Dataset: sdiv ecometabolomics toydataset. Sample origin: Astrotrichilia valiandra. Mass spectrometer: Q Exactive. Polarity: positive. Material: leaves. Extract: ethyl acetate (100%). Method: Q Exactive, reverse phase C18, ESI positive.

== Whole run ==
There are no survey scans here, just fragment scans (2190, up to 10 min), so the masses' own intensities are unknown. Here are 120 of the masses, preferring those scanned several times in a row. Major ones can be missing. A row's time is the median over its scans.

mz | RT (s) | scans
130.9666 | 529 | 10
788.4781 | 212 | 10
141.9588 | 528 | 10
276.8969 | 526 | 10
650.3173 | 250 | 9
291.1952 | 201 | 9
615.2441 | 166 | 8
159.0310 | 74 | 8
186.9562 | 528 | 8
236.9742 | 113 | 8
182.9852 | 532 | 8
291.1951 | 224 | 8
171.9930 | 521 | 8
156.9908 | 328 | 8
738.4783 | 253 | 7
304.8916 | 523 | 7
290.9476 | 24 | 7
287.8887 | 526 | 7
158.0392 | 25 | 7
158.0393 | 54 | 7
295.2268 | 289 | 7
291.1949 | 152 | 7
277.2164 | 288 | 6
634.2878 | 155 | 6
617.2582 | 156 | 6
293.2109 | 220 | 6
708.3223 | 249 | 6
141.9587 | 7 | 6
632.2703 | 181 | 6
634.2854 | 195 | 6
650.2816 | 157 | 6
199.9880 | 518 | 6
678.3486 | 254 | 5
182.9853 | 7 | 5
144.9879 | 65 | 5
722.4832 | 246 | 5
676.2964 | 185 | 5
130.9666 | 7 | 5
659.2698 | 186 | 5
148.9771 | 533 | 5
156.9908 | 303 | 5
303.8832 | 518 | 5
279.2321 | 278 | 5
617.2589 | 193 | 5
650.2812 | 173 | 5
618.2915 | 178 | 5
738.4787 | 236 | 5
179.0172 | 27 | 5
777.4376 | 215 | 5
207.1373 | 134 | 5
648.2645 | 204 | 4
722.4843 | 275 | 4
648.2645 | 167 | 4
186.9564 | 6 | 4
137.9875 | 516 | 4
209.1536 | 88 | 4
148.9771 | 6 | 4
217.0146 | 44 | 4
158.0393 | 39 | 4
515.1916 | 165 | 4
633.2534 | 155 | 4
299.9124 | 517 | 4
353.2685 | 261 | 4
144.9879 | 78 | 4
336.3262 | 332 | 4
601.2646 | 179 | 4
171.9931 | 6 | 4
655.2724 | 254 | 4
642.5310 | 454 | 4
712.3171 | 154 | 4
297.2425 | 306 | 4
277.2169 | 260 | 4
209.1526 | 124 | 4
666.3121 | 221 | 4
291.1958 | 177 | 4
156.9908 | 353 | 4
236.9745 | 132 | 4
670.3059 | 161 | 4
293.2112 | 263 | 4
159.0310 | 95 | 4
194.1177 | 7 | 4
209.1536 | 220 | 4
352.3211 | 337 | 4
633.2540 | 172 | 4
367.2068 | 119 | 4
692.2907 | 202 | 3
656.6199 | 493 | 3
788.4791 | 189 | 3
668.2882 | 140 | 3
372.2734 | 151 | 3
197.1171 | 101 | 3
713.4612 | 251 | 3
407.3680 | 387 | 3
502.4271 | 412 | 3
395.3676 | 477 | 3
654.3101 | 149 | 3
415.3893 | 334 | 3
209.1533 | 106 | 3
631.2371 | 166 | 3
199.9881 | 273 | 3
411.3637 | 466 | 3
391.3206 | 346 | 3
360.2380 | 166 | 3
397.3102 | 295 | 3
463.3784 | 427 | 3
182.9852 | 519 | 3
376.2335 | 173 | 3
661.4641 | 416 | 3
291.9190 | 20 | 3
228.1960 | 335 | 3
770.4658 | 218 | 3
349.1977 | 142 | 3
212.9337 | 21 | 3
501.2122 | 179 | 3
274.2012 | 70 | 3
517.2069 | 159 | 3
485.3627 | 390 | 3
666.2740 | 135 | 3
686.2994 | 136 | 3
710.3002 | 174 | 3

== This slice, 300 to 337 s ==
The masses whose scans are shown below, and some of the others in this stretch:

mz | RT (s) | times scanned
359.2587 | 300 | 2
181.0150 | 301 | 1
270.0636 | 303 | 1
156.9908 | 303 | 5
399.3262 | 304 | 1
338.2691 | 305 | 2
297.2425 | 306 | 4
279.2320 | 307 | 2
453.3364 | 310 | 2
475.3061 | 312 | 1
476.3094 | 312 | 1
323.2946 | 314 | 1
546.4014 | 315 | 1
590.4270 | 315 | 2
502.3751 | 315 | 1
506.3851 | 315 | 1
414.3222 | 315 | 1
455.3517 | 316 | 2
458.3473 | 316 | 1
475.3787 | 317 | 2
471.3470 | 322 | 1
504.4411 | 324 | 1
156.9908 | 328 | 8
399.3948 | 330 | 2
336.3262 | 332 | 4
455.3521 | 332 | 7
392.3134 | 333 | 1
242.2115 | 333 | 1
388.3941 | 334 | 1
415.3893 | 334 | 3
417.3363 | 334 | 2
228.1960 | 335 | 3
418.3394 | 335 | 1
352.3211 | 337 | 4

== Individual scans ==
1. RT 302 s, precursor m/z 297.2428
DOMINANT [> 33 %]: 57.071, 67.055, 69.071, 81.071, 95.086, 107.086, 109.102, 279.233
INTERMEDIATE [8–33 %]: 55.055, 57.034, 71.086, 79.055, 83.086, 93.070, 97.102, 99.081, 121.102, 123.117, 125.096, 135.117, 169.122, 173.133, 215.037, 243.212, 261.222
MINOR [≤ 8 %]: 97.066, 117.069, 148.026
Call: The ion is C18H33O3+.
Peaks: 279.233 C18H31O2+ (loss of H2O); 261.222 C18H29O+ (loss of 2 H2O); 243.212 C18H27+ (loss of 3 H2O); 169.122 C10H17O2+; 135.117 C10H15+; 125.096 C8H13O+; 123.117 C9H15+; 121.102 C9H13+; 117.069 C9H9+; 109.102 C8H13+; 107.086 C8H11+; 99.081 C6H11O+; 97.102 C7H13+; 97.066 C6H9O+; 95.086 C7H11+; 93.070 C7H9+; 83.086 C6H11+; 81.071 C6H9+; 79.055 C6H7+; 71.086 C5H11+; 69.071 C5H9+; 67.055 C5H7+; 57.071 C4H9+; 57.034 C3H5O+; 55.055 C4H7+

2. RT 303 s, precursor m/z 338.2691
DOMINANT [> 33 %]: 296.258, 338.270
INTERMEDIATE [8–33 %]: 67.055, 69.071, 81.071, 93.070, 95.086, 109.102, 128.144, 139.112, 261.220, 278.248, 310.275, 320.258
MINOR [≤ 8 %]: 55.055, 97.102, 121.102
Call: The ion is C20H36NO3+.
Peaks: 338.270 precursor; 310.275 C19H36NO2+ (loss of CO); 296.258 C18H34NO2+ (loss of C2H2O); 278.248 C18H32NO+ (loss of C2H4O2); 139.112 C9H15O+; 128.144 C8H18N+; 121.102 C9H13+; 109.102 C8H13+; 97.102 C7H13+; 95.086 C7H11+; 93.070 C7H9+; 81.071 C6H9+; 69.071 C5H9+; 67.055 C5H7+; 55.055 C4H7+

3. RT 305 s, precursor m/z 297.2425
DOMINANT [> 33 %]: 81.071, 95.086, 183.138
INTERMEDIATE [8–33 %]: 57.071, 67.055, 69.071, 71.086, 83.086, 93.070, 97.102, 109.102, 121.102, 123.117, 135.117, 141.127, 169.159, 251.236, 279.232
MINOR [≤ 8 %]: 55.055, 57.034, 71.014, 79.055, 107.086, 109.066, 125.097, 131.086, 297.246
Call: The ion is C18H33O3+.
Peaks: 297.246 precursor; 279.232 C18H31O2+ (loss of H2O); 183.138 C11H19O2+; 169.159 C11H21O+; 141.127 C9H17O+; 135.117 C10H15+; 131.086 C10H11+; 123.117 C9H15+; 121.102 C9H13+; 109.102 C8H13+; 107.086 C8H11+; 97.102 C7H13+; 95.086 C7H11+; 93.070 C7H9+; 83.086 C6H11+; 81.071 C6H9+; 79.055 C6H7+; 71.086 C5H11+; 71.014 C3H3O2+; 69.071 C5H9+; 67.055 C5H7+; 57.071 C4H9+; 57.034 C3H5O+; 55.055 C4H7+

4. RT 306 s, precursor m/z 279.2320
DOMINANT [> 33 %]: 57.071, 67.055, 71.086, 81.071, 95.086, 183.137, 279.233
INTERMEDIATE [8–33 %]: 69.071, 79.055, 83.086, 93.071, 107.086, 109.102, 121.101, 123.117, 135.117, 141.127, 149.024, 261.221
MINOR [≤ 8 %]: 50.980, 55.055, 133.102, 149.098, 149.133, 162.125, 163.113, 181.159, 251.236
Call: The ion is C18H31O2+.
Peaks: 279.233 precursor; 261.221 C18H29O+ (loss of H2O); 181.159 C12H21O+ (loss of C6H10O); 163.113 C11H15O+; 149.133 C11H17+; 149.098 C10H13O+; 141.127 C9H17O+; 135.117 C10H15+; 133.102 C10H13+; 123.117 C9H15+; 121.101 C9H13+; 109.102 C8H13+; 107.086 C8H11+; 95.086 C7H11+; 93.071 C7H9+; 83.086 C6H11+; 81.071 C6H9+; 79.055 C6H7+; 71.086 C5H11+; 69.071 C5H9+; 67.055 C5H7+; 57.071 C4H9+; 55.055 C4H7+

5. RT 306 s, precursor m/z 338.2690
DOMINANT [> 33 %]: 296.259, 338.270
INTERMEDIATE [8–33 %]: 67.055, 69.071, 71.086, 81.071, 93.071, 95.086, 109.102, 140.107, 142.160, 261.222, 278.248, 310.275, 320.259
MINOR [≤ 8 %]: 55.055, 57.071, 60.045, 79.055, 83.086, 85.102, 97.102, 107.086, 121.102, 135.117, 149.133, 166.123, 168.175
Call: The ion is C20H36NO3+.
Peaks: 338.270 precursor; 320.259 C20H34NO2+ (loss of H2O); 310.275 C19H36NO2+ (loss of CO); 296.259 C18H34NO2+ (loss of C2H2O); 278.248 C18H32NO+ (loss of C2H4O2); 261.222 C18H29O+ (loss of C2H7NO2); 168.175 C11H22N+; 142.160 C9H20N+; 140.107 C8H14NO+; 121.102 C9H13+; 109.102 C8H13+; 107.086 C8H11+; 95.086 C7H11+; 93.071 C7H9+; 85.102 C6H13+; 83.086 C6H11+; 81.071 C6H9+; 79.055 C6H7+; 71.086 C5H11+; 67.055 C5H7+; 60.045 C2H6NO+; 57.071 C4H9+; 55.055 C4H7+

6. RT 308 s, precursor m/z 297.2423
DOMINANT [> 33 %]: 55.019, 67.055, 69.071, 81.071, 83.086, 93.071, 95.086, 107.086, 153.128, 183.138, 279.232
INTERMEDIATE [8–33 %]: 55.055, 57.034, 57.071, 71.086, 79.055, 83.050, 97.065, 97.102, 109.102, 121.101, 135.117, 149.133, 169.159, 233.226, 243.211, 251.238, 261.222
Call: The ion is C18H33O3+. Class: Fatty Acyls.
Peaks: 279.232 C18H31O2+ (loss of H2O); 261.222 C18H29O+ (loss of 2 H2O); 251.238 C17H31O+ (loss of CH2O2); 243.211 C18H27+ (loss of 3 H2O); 233.226 C17H29+ (loss of CH2O2 + H2O); 183.138 C11H19O2+; 169.159 C11H21O+; 153.128 C10H17O+; 149.133 C11H17+; 135.117 C10H15+; 121.101 C9H13+; 109.102 C8H13+; 107.086 C8H11+; 97.102 C7H13+; 97.065 C6H9O+; 95.086 C7H11+; 93.071 C7H9+; 83.086 C6H11+; 83.050 C5H7O+; 81.071 C6H9+; 79.055 C6H7+; 71.086 C5H11+; 69.071 C5H9+; 67.055 C5H7+; 57.071 C4H9+; 57.034 C3H5O+; 55.055 C4H7+; 55.019 C3H3O+

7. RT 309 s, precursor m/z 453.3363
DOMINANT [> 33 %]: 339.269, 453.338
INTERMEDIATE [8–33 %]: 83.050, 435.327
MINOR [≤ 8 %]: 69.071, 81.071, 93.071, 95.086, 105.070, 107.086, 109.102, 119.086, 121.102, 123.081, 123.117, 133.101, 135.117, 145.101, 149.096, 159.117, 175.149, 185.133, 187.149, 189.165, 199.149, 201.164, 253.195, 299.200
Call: The ion is C30H45O3+.
Peaks: 453.338 precursor; 435.327 C30H43O2+ (loss of H2O); 339.269 C24H35O+; 253.195 C19H25+; 201.164 C15H21+; 199.149 C15H19+; 189.165 C14H21+; 187.149 C14H19+; 185.133 C14H17+; 175.149 C13H19+; 159.117 C12H15+; 149.096 C10H13O+; 145.101 C11H13+; 135.117 C10H15+; 133.101 C10H13+; 123.117 C9H15+; 123.081 C8H11O+; 121.102 C9H13+; 119.086 C9H11+; 109.102 C8H13+; 107.086 C8H11+; 105.070 C8H9+; 95.086 C7H11+; 93.071 C7H9+; 83.050 C5H7O+; 81.071 C6H9+; 69.071 C5H9+

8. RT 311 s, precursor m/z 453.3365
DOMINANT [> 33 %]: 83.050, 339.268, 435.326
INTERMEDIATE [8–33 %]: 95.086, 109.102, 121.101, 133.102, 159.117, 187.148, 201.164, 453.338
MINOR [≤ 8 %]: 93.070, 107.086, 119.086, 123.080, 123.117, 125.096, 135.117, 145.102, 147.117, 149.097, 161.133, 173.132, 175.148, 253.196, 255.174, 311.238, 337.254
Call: The ion is C30H45O3+.
Peaks: 453.338 precursor; 435.326 C30H43O2+ (loss of H2O); 339.268 C24H35O+; 337.254 C24H33O+; 311.238 C22H31O+; 255.174 C18H23O+; 253.196 C19H25+; 201.164 C15H21+; 187.148 C14H19+; 175.148 C13H19+; 173.132 C13H17+; 161.133 C12H17+; 159.117 C12H15+; 149.097 C10H13O+; 147.117 C11H15+; 145.102 C11H13+; 135.117 C10H15+; 133.102 C10H13+; 125.096 C8H13O+; 123.117 C9H15+; 123.080 C8H11O+; 121.101 C9H13+; 119.086 C9H11+; 109.102 C8H13+; 107.086 C8H11+; 95.086 C7H11+; 93.070 C7H9+; 83.050 C5H7O+

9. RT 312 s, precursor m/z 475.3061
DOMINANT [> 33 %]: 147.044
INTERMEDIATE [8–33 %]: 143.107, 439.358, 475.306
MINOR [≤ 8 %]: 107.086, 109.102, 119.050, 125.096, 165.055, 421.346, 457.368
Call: The ion is C28H43O6+. Class: Cinnamic acids and derivatives.
Peaks: 475.306 precursor; 147.044 C9H7O2+; 143.107 C8H15O2+; 125.096 C8H13O+; 119.050 C8H7O+; 109.102 C8H13+

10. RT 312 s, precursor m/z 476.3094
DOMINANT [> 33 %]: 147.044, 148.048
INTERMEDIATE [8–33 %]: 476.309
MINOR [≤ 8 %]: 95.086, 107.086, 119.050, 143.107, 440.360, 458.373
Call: The ion is C28H43O6+. What was isolated is the M+1 isotope of that ion.

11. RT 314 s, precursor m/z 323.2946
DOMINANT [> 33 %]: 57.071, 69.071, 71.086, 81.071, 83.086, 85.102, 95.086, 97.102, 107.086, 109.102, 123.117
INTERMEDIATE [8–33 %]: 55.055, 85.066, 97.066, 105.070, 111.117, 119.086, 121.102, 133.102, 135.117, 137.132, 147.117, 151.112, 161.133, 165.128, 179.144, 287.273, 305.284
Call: The ion is C21H39O2+. Class: Fatty Acyls.
Peaks: 305.284 C21H37O+ (loss of H2O); 287.273 C21H35+ (loss of 2 H2O); 179.144 C12H19O+; 165.128 C11H17O+; 161.133 C12H17+; 151.112 C10H15O+; 147.117 C11H15+; 137.132 C10H17+; 135.117 C10H15+; 133.102 C10H13+; 123.117 C9H15+; 121.102 C9H13+; 119.086 C9H11+; 111.117 C8H15+; 109.102 C8H13+; 107.086 C8H11+; 105.070 C8H9+; 97.102 C7H13+; 97.066 C6H9O+; 95.086 C7H11+; 85.102 C6H13+; 85.066 C5H9O+; 83.086 C6H11+; 81.071 C6H9+; 71.086 C5H11+; 69.071 C5H9+; 57.071 C4H9+; 55.055 C4H7+

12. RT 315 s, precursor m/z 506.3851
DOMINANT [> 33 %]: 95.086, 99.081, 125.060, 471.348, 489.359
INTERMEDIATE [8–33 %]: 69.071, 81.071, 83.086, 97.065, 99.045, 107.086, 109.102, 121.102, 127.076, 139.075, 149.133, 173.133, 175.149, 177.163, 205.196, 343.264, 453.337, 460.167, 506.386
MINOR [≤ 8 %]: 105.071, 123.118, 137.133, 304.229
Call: Ion formula probably C30H52NO5+.
Peaks: 506.386 precursor; 489.359 C30H49O5+ (loss of NH3); 471.348 C30H47O4+ (loss of H2O + NH3); 453.337 C30H45O3+ (loss of 2 H2O + NH3); 343.264 C23H35O2+; 304.229 C19H30NO2+; 205.196 C15H25+; 177.163 C13H21+; 175.149 C13H19+; 173.133 C13H17+; 149.133 C11H17+; 139.075 C8H11O2+; 137.133 C10H17+; 127.076 C7H11O2+; 125.060 C7H9O2+; 123.118 C9H15+; 121.102 C9H13+; 109.102 C8H13+; 107.086 C8H11+; 105.071 C8H9+; 99.081 C6H11O+; 99.045 C5H7O2+; 97.065 C6H9O+; 95.086 C7H11+; 83.086 C6H11+; 81.071 C6H9+; 69.071 C5H9+

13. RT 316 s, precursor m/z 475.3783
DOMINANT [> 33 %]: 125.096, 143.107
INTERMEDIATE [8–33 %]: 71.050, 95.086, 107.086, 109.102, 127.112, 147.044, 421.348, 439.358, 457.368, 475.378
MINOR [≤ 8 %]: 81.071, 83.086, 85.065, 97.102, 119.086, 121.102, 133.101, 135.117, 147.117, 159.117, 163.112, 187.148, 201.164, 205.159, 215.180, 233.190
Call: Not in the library, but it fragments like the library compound (CC(C)(O)C1CCC(C)(C2CCC3(C)C2C(O)CC2C4(C)CCC(O)C(C)(C)C4CCC23C)O1) offset by -2.0157 = -H2. That gives C30H50O4 ([M+H]+). Probably two fewer hydrogens (one more ring or double bond); the site is not known. The formula is firmer than the structure.
Peaks: 475.378 precursor; 457.368 C30H49O3+ (loss of H2O); 439.358 C30H47O2+ (loss of 2 H2O); 421.348 C30H45O+ (loss of 3 H2O); 233.190 C16H25O+; 215.180 C16H23+; 205.159 C14H21O+; 187.148 C14H19+; 147.117 C11H15+; 143.107 C8H15O2+; 135.117 C10H15+; 133.101 C10H13+; 127.112 C8H15O+; 125.096 C8H13O+; 121.102 C9H13+; 119.086 C9H11+; 109.102 C8H13+; 107.086 C8H11+; 95.086 C7H11+; 85.065 C5H9O+; 83.086 C6H11+; 81.071 C6H9+; 71.050 C4H7O+

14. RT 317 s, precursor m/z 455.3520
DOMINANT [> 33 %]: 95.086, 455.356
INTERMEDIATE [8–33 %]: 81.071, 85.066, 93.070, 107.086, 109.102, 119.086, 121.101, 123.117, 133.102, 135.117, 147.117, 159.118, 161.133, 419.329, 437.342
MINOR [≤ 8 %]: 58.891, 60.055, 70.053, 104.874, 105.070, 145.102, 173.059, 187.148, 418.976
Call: Level 3: C30H46O3 | [M+H]+ | CC(=CCCC(C)C1CCC2(C)C3=CCC4C(C)(C)C(=O)CCC4(C)C3CCC12C)C(=O)O or isomer Alternative with the same formula: 3-Hydroxy-11-ursen-28,13-olide (CC1CCC23CCC4(C)C5(C)CCC6C(C)(C)C(O)CCC6(C)C5C=CC4(OC2=O)C3C1C).
Peaks: 455.356 precursor; 437.342 C30H45O2+ (loss of H2O); 187.148 C14H19+; 161.133 C12H17+; 159.118 C12H15+; 147.117 C11H15+; 145.102 C11H13+; 135.117 C10H15+; 133.102 C10H13+; 123.117 C9H15+; 121.101 C9H13+; 119.086 C9H11+; 109.102 C8H13+; 107.086 C8H11+; 105.070 C8H9+; 95.086 C7H11+; 93.070 C7H9+; 81.071 C6H9+

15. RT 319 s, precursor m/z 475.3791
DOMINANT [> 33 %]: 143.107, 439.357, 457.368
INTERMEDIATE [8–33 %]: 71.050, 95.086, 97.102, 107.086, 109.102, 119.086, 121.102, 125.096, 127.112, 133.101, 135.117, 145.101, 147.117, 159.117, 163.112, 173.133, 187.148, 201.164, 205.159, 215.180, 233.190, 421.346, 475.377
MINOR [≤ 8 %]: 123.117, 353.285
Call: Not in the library, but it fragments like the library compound (CC(C)(O)C1CCC(C)(C2CCC3(C)C2C(O)CC2C4(C)CCC(O)C(C)(C)C4CCC23C)O1) offset by -2.0157 = -H2. Formula C30H50O4, [M+H]+. Reads as two fewer hydrogens (one more ring or double bond). The scaffold is a hypothesis.
Peaks: 475.377 precursor; 457.368 C30H49O3+ (loss of H2O); 439.357 C30H47O2+ (loss of 2 H2O); 421.346 C30H45O+ (loss of 3 H2O); 215.180 C16H23+; 205.159 C14H21O+; 187.148 C14H19+; 147.117 C11H15+; 145.101 C11H13+; 143.107 C8H15O2+; 135.117 C10H15+; 133.101 C10H13+; 127.112 C8H15O+; 125.096 C8H13O+; 121.102 C9H13+; 119.086 C9H11+; 109.102 C8H13+; 107.086 C8H11+; 95.086 C7H11+; 71.050 C4H7O+

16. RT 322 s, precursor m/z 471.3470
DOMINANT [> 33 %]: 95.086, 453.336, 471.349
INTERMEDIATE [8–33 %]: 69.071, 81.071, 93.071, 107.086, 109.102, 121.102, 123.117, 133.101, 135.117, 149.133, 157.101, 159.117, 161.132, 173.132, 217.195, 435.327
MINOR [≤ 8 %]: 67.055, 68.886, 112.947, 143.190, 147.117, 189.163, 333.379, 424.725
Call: The ion is C30H47O4+.
Peaks: 471.349 precursor; 453.336 C30H45O3+ (loss of H2O); 435.327 C30H43O2+ (loss of 2 H2O); 217.195 C16H25+; 173.132 C13H17+; 161.132 C12H17+; 159.117 C12H15+; 157.101 C12H13+; 149.133 C11H17+; 147.117 C11H15+; 135.117 C10H15+; 133.101 C10H13+; 123.117 C9H15+; 121.102 C9H13+; 109.102 C8H13+; 107.086 C8H11+; 95.086 C7H11+; 93.071 C7H9+; 81.071 C6H9+; 69.071 C5H9+; 67.055 C5H7+

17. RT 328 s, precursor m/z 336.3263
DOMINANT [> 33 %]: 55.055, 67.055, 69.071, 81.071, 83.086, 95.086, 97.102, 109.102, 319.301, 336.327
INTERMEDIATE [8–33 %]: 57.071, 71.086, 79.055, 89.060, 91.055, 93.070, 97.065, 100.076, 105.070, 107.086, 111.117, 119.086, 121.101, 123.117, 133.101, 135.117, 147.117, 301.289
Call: The ion is C22H42NO+.
Peaks: 336.327 precursor; 319.301 C22H39O+ (loss of NH3); 301.289 C22H37+ (loss of H2O + NH3); 147.117 C11H15+; 135.117 C10H15+; 133.101 C10H13+; 123.117 C9H15+; 121.101 C9H13+; 119.086 C9H11+; 111.117 C8H15+; 109.102 C8H13+; 107.086 C8H11+; 105.070 C8H9+; 100.076 C5H10NO+; 97.102 C7H13+; 97.065 C6H9O+; 95.086 C7H11+; 93.070 C7H9+; 91.055 C7H7+; 83.086 C6H11+; 81.071 C6H9+; 79.055 C6H7+; 71.086 C5H11+; 69.071 C5H9+; 67.055 C5H7+; 57.071 C4H9+; 55.055 C4H7+

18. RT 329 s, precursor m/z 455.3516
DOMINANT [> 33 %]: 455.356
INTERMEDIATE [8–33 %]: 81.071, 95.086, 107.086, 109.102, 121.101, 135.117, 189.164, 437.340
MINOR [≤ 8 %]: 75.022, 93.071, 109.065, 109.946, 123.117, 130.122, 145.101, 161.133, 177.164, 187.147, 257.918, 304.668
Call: The ion is C30H47O3+.
Peaks: 455.356 precursor; 189.164 C14H21+; 177.164 C13H21+; 161.133 C12H17+; 145.101 C11H13+; 135.117 C10H15+; 123.117 C9H15+; 121.101 C9H13+; 109.102 C8H13+; 109.065 C7H9O+; 107.086 C8H11+; 95.086 C7H11+; 93.071 C7H9+; 81.071 C6H9+

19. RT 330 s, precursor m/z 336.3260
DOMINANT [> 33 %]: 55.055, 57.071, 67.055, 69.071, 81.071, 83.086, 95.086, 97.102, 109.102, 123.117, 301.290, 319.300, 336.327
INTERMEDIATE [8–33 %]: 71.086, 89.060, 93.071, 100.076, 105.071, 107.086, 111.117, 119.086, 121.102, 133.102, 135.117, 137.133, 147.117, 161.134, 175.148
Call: The ion is C22H42NO+.
Peaks: 336.327 precursor; 319.300 C22H39O+ (loss of NH3); 301.290 C22H37+ (loss of H2O + NH3); 175.148 C13H19+; 161.134 C12H17+; 147.117 C11H15+; 137.133 C10H17+; 135.117 C10H15+; 133.102 C10H13+; 123.117 C9H15+; 121.102 C9H13+; 119.086 C9H11+; 111.117 C8H15+; 109.102 C8H13+; 107.086 C8H11+; 105.071 C8H9+; 100.076 C5H10NO+; 97.102 C7H13+; 95.086 C7H11+; 93.071 C7H9+; 83.086 C6H11+; 81.071 C6H9+; 71.086 C5H11+; 69.071 C5H9+; 67.055 C5H7+; 57.071 C4H9+; 55.055 C4H7+

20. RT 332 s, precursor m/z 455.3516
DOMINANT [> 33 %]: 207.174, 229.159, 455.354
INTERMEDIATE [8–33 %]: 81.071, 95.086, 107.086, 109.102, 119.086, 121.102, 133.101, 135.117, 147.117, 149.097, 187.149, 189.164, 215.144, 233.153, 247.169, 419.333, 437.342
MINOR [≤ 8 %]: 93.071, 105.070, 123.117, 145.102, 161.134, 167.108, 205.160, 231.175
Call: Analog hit: Protopanaxatriol | CC(C)=CCCC(C)(O)C1CCC2(C)C1C(O)CC1C3(C)CCC(O)C(C)(C)C3C(O)CC12C | [M+H-2H2O]+ | delta +13.9793 | +O -H2. Ion formula C30H47O3+. The scaffold is a hypothesis.
Peaks: 455.354 precursor; 437.342 C30H45O2+ (loss of H2O); 419.333 C30H43O+ (loss of 2 H2O); 231.175 C16H23O+; 229.159 C16H21O+; 215.144 C15H19O+; 207.174 C14H23O+; 205.160 C14H21O+; 189.164 C14H21+; 187.149 C14H19+; 161.134 C12H17+; 149.097 C10H13O+; 147.117 C11H15+; 145.102 C11H13+; 135.117 C10H15+; 133.101 C10H13+; 123.117 C9H15+; 121.102 C9H13+; 119.086 C9H11+; 109.102 C8H13+; 107.086 C8H11+; 105.070 C8H9+; 95.086 C7H11+; 93.071 C7H9+; 81.071 C6H9+

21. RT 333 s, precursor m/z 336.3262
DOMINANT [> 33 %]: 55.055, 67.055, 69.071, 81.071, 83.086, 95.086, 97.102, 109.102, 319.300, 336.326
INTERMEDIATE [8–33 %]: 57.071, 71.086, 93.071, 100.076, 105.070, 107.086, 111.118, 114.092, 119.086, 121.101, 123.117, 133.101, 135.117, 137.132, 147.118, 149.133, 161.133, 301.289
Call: The ion is C22H42NO+.
Peaks: 336.326 precursor; 319.300 C22H39O+ (loss of NH3); 301.289 C22H37+ (loss of H2O + NH3); 161.133 C12H17+; 149.133 C11H17+; 147.118 C11H15+; 137.132 C10H17+; 135.117 C10H15+; 133.101 C10H13+; 123.117 C9H15+; 121.101 C9H13+; 119.086 C9H11+; 114.092 C6H12NO+; 111.118 C8H15+; 109.102 C8H13+; 107.086 C8H11+; 105.070 C8H9+; 100.076 C5H10NO+; 97.102 C7H13+; 95.086 C7H11+; 93.071 C7H9+; 83.086 C6H11+; 81.071 C6H9+; 71.086 C5H11+; 69.071 C5H9+; 67.055 C5H7+; 57.071 C4H9+; 55.055 C4H7+

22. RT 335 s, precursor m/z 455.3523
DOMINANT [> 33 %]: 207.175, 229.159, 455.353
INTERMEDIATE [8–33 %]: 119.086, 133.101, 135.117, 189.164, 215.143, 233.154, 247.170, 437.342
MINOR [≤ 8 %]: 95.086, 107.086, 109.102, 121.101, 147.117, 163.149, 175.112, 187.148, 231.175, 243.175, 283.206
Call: The ion is C30H47O3+. Class: Prenol lipids.
Peaks: 455.353 precursor; 437.342 C30H45O2+ (loss of H2O); 283.206 C20H27O+; 247.170 C16H23O2+; 243.175 C17H23O+; 233.154 C15H21O2+; 231.175 C16H23O+; 229.159 C16H21O+; 215.143 C15H19O+; 207.175 C14H23O+; 189.164 C14H21+; 187.148 C14H19+; 175.112 C12H15O+; 163.149 C12H19+; 147.117 C11H15+; 135.117 C10H15+; 133.101 C10H13+; 121.101 C9H13+; 119.086 C9H11+; 109.102 C8H13+; 107.086 C8H11+; 95.086 C7H11+

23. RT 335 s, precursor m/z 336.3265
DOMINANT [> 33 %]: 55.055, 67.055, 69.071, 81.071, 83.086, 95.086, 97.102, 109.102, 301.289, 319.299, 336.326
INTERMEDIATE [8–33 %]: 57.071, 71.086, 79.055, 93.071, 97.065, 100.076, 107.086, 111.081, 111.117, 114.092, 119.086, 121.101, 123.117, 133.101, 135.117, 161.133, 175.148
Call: The ion is C22H42NO+.
Peaks: 336.326 precursor; 319.299 C22H39O+ (loss of NH3); 301.289 C22H37+ (loss of H2O + NH3); 175.148 C13H19+; 161.133 C12H17+; 135.117 C10H15+; 133.101 C10H13+; 123.117 C9H15+; 121.101 C9H13+; 119.086 C9H11+; 114.092 C6H12NO+; 111.117 C8H15+; 111.081 C7H11O+; 109.102 C8H13+; 107.086 C8H11+; 100.076 C5H10NO+; 97.102 C7H13+; 97.065 C6H9O+; 95.086 C7H11+; 93.071 C7H9+; 83.086 C6H11+; 81.071 C6H9+; 79.055 C6H7+; 71.086 C5H11+; 69.071 C5H9+; 67.055 C5H7+; 57.071 C4H9+; 55.055 C4H7+

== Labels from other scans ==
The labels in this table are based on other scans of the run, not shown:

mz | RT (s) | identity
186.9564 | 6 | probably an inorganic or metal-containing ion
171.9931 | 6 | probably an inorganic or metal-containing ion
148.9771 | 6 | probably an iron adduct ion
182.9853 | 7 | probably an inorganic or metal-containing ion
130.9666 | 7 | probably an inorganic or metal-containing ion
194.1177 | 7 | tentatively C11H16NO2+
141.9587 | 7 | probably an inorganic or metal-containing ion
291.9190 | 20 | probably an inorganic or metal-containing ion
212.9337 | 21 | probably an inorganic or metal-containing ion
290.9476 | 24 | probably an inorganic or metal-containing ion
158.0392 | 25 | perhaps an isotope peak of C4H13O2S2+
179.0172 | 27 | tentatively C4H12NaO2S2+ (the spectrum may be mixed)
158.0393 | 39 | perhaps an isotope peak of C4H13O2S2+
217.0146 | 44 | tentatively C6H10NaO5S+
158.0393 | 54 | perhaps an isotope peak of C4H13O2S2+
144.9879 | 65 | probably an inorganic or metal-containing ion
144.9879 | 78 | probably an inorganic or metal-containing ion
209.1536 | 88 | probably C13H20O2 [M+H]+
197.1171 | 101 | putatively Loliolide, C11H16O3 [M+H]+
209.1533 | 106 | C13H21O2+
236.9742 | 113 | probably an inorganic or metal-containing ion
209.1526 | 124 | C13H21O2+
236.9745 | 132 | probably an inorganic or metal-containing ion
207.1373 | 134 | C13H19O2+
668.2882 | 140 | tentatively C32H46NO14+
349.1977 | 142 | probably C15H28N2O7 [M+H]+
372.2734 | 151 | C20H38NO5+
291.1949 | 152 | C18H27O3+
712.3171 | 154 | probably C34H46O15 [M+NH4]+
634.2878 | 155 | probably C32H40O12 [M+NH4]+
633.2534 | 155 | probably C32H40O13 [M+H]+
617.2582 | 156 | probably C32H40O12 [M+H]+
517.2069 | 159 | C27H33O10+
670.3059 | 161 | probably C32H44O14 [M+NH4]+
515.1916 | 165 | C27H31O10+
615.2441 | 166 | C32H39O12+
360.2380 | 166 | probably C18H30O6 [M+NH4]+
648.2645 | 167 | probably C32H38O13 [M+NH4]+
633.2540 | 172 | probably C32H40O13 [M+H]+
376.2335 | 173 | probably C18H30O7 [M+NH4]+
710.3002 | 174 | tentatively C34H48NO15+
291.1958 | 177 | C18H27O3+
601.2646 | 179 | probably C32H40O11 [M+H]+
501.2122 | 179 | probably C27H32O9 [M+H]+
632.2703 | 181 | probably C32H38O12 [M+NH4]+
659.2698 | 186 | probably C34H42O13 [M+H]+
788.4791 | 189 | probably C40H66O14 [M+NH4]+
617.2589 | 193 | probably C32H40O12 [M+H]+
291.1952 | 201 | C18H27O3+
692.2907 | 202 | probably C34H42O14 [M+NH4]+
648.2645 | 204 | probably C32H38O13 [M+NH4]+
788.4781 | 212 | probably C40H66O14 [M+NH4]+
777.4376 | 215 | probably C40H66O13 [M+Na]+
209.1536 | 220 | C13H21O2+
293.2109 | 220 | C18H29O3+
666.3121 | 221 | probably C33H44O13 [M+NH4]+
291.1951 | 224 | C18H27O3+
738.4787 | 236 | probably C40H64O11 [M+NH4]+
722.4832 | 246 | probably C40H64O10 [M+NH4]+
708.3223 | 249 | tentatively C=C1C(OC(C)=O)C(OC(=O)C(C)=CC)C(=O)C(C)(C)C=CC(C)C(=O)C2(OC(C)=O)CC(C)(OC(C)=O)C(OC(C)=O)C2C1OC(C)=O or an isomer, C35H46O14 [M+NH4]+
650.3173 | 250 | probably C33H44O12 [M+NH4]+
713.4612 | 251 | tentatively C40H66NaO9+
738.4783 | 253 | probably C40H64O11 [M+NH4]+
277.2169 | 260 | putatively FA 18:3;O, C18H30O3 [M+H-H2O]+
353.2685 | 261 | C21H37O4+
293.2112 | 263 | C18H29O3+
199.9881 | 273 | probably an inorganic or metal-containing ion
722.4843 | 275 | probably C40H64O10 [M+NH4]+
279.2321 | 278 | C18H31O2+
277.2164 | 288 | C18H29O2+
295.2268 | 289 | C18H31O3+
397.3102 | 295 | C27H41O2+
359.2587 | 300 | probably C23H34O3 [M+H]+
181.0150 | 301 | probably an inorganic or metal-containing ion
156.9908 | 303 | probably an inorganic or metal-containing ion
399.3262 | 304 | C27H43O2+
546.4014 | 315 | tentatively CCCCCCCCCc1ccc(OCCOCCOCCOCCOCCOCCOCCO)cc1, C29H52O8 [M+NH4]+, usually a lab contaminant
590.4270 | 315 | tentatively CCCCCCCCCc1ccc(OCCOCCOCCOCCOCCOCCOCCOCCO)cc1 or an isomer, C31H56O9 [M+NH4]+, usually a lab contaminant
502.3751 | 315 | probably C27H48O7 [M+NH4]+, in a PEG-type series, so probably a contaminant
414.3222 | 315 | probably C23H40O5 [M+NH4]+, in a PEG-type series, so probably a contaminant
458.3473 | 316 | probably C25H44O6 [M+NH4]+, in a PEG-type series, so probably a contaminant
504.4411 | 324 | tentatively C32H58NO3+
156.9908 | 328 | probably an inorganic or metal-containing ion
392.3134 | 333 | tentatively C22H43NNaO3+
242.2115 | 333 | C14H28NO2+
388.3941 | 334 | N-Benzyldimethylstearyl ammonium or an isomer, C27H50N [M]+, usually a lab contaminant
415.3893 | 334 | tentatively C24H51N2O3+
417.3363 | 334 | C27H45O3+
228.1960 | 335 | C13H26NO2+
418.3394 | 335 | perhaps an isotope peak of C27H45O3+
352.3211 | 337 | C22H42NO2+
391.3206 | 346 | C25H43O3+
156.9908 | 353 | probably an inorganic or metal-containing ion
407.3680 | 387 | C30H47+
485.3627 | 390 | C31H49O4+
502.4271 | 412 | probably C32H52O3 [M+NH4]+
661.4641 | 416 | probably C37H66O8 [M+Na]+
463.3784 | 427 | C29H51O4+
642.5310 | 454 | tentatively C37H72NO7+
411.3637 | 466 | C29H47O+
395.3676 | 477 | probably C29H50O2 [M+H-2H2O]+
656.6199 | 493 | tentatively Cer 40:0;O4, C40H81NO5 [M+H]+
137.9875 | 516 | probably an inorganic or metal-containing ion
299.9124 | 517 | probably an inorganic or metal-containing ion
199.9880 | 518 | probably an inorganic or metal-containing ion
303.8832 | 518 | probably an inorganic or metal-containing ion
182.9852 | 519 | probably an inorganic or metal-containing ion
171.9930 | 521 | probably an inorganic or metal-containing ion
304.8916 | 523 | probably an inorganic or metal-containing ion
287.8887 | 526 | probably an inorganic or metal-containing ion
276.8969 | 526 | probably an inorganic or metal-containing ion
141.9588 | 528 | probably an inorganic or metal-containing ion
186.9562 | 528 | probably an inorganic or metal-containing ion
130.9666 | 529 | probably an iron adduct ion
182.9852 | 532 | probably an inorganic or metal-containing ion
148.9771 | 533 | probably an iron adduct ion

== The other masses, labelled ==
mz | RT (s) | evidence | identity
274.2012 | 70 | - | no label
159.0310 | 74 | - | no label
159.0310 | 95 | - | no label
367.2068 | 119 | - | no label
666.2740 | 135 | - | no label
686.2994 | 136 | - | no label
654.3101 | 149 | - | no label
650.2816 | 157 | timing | probably [M+NH4]+ of the molecule that gives 633.2534 (C32H40O13)
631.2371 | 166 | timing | probably [M+H]+ of the molecule that gives 648.2645 (C32H38O13)
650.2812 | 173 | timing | probably [M+NH4]+ of the molecule that gives 633.2540 (C32H40O13)
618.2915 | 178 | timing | probably [M+NH4]+ of the molecule that gives 601.2646 (C32H40O11)
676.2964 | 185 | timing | probably [M+NH4]+ of the molecule that gives 659.2698 (C34H42O13)
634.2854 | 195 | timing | probably [M+NH4]+ of the molecule that gives 617.2589 (C32H40O12)
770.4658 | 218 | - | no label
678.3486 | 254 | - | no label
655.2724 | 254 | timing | probably [M+Na]+ of the molecule that gives 650.3173 (C33H44O12)
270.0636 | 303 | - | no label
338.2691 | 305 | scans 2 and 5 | C20H36NO3+
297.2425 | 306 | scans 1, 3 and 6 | C18H33O3+
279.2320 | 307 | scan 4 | C18H31O2+
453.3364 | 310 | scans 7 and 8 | C30H45O3+
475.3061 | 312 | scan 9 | C28H43O6+
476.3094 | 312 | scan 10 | perhaps an isotope peak of C28H43O6+
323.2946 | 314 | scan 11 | C21H39O2+
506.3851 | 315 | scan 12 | tentatively C30H52NO5+
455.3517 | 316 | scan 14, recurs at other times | tentatively CC(=CCCC(C)C1CCC2(C)C3=CCC4C(C)(C)C(=O)CCC4(C)C3CCC12C)C(=O)O or an isomer, C30H46O3 [M+H]+ (perhaps background, or a peak's tail)
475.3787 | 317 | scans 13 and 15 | probably C30H50O4 [M+H]+
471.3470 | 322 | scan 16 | C30H47O4+
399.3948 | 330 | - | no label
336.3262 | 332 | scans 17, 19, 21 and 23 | C22H42NO+
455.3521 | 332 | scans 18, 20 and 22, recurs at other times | C30H47O3+ (perhaps background, or a peak's tail)

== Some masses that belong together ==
- At 155 s, 2 masses probably come from one molecule, C32H40O13: 633.2534 [M+H]+ and 650.2816 [M+NH4]+.
- At 167 s, 2 masses probably come from one molecule, C32H38O13: 648.2645 [M+NH4]+ and 631.2371 [M+H]+.
- At 172 s, 2 masses probably come from one molecule, C32H40O13: 633.2540 [M+H]+ and 650.2812 [M+NH4]+.
- At 179 s, 2 masses probably come from one molecule, C32H40O11: 601.2646 [M+H]+ and 618.2915 [M+NH4]+.
- At 186 s, 2 masses probably come from one molecule, C34H42O13: 659.2698 [M+H]+ and 676.2964 [M+NH4]+.
- At 193 s, 2 masses probably come from one molecule, C32H40O12: 617.2589 [M+H]+ and 634.2854 [M+NH4]+.
- At 250 s, 2 masses probably come from one molecule, C33H44O12: 650.3173 [M+NH4]+ and 655.2724 [M+Na]+.